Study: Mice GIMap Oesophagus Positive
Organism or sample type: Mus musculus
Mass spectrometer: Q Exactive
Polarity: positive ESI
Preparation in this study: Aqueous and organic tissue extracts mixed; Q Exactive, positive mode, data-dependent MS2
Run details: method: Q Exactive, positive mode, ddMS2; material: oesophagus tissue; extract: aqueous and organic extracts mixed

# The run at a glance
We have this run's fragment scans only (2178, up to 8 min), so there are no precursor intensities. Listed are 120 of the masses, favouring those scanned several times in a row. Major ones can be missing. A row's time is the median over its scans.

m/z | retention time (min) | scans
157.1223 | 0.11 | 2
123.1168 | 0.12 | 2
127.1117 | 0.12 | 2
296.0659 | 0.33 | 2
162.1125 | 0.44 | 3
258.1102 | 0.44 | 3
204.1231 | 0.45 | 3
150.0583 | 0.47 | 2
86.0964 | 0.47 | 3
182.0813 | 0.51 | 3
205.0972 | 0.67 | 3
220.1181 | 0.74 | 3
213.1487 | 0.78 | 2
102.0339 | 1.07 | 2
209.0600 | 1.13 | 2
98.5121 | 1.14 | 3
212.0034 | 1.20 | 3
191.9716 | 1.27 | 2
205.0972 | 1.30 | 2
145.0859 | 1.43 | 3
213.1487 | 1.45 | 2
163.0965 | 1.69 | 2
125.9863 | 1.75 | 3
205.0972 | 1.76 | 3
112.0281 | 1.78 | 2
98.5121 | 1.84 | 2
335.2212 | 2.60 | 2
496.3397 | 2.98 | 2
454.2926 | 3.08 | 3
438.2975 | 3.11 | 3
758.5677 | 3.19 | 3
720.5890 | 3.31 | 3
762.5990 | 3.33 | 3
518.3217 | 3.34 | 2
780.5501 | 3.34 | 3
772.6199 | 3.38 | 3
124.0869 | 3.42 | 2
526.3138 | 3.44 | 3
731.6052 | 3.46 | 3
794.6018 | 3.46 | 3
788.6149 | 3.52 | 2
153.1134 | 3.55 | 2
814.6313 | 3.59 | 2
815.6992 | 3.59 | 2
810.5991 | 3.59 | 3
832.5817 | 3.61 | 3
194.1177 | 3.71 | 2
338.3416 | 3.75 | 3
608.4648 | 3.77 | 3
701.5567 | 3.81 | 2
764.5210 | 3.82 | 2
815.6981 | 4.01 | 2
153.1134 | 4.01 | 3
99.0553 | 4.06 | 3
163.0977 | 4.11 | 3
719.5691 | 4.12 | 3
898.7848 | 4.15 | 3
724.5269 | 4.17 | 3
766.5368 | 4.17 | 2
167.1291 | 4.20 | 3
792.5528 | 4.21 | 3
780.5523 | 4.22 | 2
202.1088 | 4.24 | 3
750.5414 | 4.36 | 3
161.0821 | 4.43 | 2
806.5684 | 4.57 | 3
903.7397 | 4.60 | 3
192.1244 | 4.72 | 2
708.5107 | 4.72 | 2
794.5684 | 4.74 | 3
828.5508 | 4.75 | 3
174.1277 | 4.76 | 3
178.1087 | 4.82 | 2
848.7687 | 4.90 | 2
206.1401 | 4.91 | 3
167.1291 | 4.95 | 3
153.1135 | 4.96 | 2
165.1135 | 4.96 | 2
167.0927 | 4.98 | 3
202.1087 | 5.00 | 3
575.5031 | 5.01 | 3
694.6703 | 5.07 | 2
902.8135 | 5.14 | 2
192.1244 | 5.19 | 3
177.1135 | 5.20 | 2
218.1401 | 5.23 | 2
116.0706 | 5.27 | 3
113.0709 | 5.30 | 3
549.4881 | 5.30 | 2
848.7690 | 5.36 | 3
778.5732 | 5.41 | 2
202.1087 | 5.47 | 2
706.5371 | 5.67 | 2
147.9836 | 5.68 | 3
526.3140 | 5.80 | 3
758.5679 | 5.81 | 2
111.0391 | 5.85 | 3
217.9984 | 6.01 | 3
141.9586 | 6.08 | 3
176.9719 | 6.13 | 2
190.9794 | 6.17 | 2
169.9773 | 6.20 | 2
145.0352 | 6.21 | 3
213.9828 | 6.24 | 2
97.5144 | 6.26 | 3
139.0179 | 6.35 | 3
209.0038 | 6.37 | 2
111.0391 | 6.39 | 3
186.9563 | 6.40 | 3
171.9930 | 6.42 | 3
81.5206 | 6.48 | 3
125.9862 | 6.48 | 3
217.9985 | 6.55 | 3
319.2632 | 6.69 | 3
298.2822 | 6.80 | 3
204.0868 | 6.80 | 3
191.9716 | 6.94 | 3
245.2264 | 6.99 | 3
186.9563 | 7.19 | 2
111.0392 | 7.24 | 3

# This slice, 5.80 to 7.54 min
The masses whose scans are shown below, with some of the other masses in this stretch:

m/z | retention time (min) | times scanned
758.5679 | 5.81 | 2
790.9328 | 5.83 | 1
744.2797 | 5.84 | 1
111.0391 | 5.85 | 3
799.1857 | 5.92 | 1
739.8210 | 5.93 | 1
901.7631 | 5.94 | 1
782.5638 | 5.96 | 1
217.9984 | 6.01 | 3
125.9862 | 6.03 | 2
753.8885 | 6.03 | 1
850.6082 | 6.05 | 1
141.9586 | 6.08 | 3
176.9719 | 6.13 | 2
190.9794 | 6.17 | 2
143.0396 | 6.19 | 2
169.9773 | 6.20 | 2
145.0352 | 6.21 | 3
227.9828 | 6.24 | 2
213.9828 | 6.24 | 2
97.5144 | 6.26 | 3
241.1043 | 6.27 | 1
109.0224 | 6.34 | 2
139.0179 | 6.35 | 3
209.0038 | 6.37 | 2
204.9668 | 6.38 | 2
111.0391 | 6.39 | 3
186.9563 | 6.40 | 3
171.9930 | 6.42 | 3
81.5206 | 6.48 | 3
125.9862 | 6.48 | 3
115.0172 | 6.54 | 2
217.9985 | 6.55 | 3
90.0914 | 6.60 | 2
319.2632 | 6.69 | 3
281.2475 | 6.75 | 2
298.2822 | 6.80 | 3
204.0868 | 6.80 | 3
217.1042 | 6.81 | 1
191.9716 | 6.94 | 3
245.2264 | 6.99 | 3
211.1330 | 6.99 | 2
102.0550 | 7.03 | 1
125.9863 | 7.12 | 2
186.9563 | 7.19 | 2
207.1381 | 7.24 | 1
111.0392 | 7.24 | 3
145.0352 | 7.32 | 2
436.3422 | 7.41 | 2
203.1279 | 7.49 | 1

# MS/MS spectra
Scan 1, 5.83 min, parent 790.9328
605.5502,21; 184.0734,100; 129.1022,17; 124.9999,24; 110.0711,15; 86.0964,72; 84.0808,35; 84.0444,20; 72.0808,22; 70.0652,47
Low-mass fragments fit 129.1022 C6H13N2O+, 110.0711 C5H8N3+, 86.0964 C5H12N+, 84.0808 C5H10N+, 84.0444 C4H6NO+, 72.0808 C4H10N+, 70.0652 C4H8N+.

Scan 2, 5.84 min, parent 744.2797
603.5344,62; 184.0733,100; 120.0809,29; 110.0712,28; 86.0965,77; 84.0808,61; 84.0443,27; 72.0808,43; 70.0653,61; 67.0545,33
Low-mass fragments fit 120.0809 C8H10N+, 110.0712 C5H8N3+, 86.0965 C5H12N+, 84.0808 C5H10N+, 84.0443 C4H6NO+, 72.0808 C4H10N+, 70.0653 C4H8N+, 67.0545 C5H7+.

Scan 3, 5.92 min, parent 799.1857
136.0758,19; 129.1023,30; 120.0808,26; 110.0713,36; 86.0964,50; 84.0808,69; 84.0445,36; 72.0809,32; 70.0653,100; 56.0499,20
Low-mass fragments fit 136.0758 C8H10NO+, 129.1023 C6H13N2O+, 120.0808 C8H10N+, 110.0713 C5H8N3+, 86.0964 C5H12N+, 84.0808 C5H10N+, 84.0445 C4H6NO+, 72.0809 C4H10N+, 70.0653 C4H8N+, 56.0499 C3H6N+.

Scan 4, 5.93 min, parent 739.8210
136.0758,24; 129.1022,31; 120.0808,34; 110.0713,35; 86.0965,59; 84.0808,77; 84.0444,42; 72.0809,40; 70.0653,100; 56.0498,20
Low-mass fragments fit 136.0758 C8H10NO+, 129.1022 C6H13N2O+, 120.0808 C8H10N+, 110.0713 C5H8N3+, 86.0965 C5H12N+, 84.0808 C5H10N+, 84.0444 C4H6NO+, 72.0809 C4H10N+, 70.0653 C4H8N+, 56.0498 C3H6N+.

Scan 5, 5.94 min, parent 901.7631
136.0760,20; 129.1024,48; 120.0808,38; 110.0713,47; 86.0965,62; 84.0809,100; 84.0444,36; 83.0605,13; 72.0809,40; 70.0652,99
Low-mass fragments fit 136.0760 C8H10NO+, 129.1024 C6H13N2O+, 120.0808 C8H10N+, 110.0713 C5H8N3+, 86.0965 C5H12N+, 84.0809 C5H10N+, 84.0444 C4H6NO+, 83.0605 C4H7N2+, 72.0809 C4H10N+, 70.0652 C4H8N+.

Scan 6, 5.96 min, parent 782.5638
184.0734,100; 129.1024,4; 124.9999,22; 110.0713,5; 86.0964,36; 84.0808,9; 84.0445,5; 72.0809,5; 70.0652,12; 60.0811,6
Best ion formula, uncertain: C42H82NNaO8P+. This ion alone may not settle the call. Estimated probability 0.56.
Annotated peaks:
- 60.0811 C3H10N+
- 70.0652 C4H8N+
- 72.0809 C4H10N+
- 84.0445 C4H6NO+
- 84.0808 C5H10N+
- 86.0964 C5H12N+

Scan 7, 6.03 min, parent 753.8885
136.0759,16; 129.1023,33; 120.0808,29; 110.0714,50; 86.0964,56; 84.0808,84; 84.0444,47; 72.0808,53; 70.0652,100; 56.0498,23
Low-mass fragments fit 136.0759 C8H10NO+, 129.1023 C6H13N2O+, 120.0808 C8H10N+, 110.0714 C5H8N3+, 86.0964 C5H12N+, 84.0808 C5H10N+, 84.0444 C4H6NO+, 72.0808 C4H10N+, 70.0652 C4H8N+, 56.0498 C3H6N+.

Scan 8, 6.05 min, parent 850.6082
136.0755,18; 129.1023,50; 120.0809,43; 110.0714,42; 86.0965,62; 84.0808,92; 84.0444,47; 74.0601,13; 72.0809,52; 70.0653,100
Low-mass fragments fit 136.0755 C8H10NO+, 129.1023 C6H13N2O+, 120.0809 C8H10N+, 110.0714 C5H8N3+, 86.0965 C5H12N+, 84.0808 C5H10N+, 84.0444 C4H6NO+, 74.0601 C3H8NO+, 72.0809 C4H10N+, 70.0653 C4H8N+.

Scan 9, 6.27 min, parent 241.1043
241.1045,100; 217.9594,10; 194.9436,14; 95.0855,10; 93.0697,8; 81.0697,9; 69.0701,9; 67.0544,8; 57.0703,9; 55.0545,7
Best ion formula, uncertain: C10H18NaO5+. This scan alone may not settle the call. Estimated probability 0.69.
Annotated peaks:
- 55.0545 C4H7+
- 57.0703 C4H9+
- 67.0544 C5H7+
- 69.0701 C5H9+
- 81.0697 C6H9+
- 93.0697 C7H9+
- 95.0855 C7H11+
- 241.1045 C10H18NaO5+ precursor

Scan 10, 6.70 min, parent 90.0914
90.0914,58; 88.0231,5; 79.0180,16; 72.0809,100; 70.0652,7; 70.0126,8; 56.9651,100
Ion C4H12NO+, likely [M+H]+ of C4H11NO; structure open.

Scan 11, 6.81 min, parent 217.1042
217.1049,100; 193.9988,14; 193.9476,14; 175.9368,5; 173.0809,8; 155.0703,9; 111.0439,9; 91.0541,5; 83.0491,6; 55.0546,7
Low-mass fragments fit 173.0809 C8H13O4+, 91.0541 C7H7+, 55.0546 C4H7+.

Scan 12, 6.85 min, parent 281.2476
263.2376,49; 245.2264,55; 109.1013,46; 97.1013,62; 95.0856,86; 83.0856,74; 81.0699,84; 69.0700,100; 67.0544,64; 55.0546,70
Composition C18H33O2+; not identified further. Estimated probability 1.00. Class: Fatty Acyls.
Annotated peaks:
- 55.0546 C4H7+
- 67.0544 C5H7+
- 69.0700 C5H9+
- 81.0699 C6H9+
- 83.0856 C6H11+
- 95.0856 C7H11+
- 97.1013 C7H13+
- 109.1013 C8H13+
- 245.2264 C18H29+ loss of 2 H2O
- 263.2376 C18H31O+ loss of H2O

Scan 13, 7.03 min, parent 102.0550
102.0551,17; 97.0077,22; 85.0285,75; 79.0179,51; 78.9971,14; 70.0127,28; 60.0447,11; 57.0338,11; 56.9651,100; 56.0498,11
Best ion formula, uncertain: C4H8NO2+. Much of the strong signal is not assigned to this ion.

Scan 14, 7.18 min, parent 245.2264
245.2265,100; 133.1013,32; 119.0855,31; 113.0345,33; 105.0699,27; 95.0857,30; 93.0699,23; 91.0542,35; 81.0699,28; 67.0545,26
Composition C18H29+; not identified further. Estimated probability 1.00.
Annotated peaks:
- 67.0545 C5H7+
- 81.0699 C6H9+
- 91.0542 C7H7+
- 93.0699 C7H9+
- 95.0857 C7H11+
- 105.0699 C8H9+
- 119.0855 C9H11+
- 133.1013 C10H13+
- 245.2265 C18H29+ precursor
Ranked candidates for C18H30O [M+H-H2O]+:
- octadeca-7,9,12,15-tetraen-6-ol, CCC=CCC=CCC=CC=CC(O)CCCCC 0.30
- octadeca-3,6,10,12-tetraen-9-ol, CCC=CCC=CCC(O)C=CC=CCCCCC 0.06
- octadeca-4,6,9,12-tetraen-3-ol, CCCCCC=CCC=CCC=CC=CC(O)CC 0.04
- other 0.60

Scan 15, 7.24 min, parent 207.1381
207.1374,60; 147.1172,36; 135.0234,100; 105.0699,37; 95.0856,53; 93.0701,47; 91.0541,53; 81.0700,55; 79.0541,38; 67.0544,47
Composition C13H19O2+; not identified further. Estimated probability 0.99.
Annotated peaks:
- 67.0544 C5H7+
- 79.0541 C6H7+
- 81.0700 C6H9+
- 91.0541 C7H7+
- 93.0701 C7H9+
- 95.0856 C7H11+
- 105.0699 C8H9+
- 147.1172 C11H15+ loss of C2H4O2
- 207.1374 C13H19O2+ precursor

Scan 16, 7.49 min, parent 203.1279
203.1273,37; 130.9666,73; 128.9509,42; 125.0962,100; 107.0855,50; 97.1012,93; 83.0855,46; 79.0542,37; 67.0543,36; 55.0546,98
Ion C10H19O4+, likely [M+H]+ of C10H18O4; structure open. Estimated probability 0.96.
Annotated peaks:
- 55.0546 C4H7+
- 67.0543 C5H7+
- 79.0542 C6H7+
- 83.0855 C6H11+
- 97.1012 C7H13+
- 107.0855 C8H11+
- 125.0962 C8H13O+ loss of C2H6O3
- 203.1273 C10H19O4+ precursor
Ranked candidates for C10H18O4 [M+H]+:
- COC(=O)CCCCCCCC(=O)O 0.39
- Sebacic acid, O=C(O)CCCCCCCCC(=O)O 0.21
- other 0.40

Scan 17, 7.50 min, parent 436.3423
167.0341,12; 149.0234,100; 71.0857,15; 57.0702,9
Ion C26H46NO4+, likely [M+NH4]+ of C26H42O4; structure open. Estimated probability 0.93. Class: Benzene and substituted derivatives.
Annotated peaks:
- 57.0702 C4H9+
- 71.0857 C5H11+
- 149.0234 C8H5O3+
- 167.0341 C8H7O4+
Ranked candidates for C26H42O4 [M+NH4]+:
- Dinonyl phthalate, CCCCCCCCCOC(=O)c1ccccc1C(=O)OCCCCCCCCC 0.11
- Octyl decyl phthalate, CCCCCCCCCCOC(=O)c1ccccc1C(=O)OCCCCCCCC 0.05
- 1-O-heptyl 2-O-undecyl benzene-1,2-dicarboxylate, CCCCCCCCCCCOC(=O)c1ccccc1C(=O)OCCCCCCC 0.04
- bis(2-ethylheptyl) benzene-1,2-dicarboxylate, CCCCCC(CC)COC(=O)c1ccccc1C(=O)OCC(CC)CCCCC 0.03
- other 0.77

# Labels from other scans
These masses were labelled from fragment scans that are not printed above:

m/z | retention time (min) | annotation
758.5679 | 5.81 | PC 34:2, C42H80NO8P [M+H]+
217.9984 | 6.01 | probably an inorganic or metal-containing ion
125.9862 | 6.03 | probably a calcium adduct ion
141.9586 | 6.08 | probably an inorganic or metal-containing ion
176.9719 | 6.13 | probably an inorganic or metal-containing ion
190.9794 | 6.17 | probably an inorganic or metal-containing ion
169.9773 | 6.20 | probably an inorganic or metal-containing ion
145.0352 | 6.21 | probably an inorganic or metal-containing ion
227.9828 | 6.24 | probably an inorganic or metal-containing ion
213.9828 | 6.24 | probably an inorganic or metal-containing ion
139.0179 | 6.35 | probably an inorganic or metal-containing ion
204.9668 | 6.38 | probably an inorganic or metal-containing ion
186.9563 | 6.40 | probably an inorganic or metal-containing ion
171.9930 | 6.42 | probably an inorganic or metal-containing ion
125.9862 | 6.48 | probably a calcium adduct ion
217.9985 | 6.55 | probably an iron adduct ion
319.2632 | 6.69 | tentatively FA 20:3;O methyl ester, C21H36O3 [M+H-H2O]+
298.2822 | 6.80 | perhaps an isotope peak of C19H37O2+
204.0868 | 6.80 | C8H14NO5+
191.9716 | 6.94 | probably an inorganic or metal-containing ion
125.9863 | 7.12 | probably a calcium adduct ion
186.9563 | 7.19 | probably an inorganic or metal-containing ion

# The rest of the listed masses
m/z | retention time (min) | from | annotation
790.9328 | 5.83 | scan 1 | unknown
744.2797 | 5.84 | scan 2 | unknown
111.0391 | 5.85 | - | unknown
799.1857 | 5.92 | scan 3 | unknown
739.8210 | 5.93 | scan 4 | unknown
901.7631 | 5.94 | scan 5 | unknown
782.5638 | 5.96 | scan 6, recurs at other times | tentatively C42H82NNaO8P+ (perhaps background, or a peak's tail)
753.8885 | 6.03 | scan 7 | unknown
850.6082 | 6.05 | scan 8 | unknown
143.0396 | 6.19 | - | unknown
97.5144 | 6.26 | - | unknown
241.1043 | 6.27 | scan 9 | tentatively C10H18NaO5+
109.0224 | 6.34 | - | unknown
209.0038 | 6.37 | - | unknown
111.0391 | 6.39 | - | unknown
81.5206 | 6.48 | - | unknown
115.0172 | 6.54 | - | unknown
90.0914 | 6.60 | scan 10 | probably C4H11NO [M+H]+
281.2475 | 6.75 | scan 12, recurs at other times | C18H33O2+ (perhaps background, or a peak's tail)
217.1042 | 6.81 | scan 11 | unknown
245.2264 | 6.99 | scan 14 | C18H29+
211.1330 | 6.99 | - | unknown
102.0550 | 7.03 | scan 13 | tentatively C4H8NO2+ (the spectrum may be mixed)
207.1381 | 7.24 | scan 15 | C13H19O2+
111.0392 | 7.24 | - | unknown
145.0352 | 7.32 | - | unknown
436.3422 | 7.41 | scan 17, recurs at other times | probably C26H42O4 [M+NH4]+ (perhaps background, or a peak's tail)
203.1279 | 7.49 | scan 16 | probably C10H18O4 [M+H]+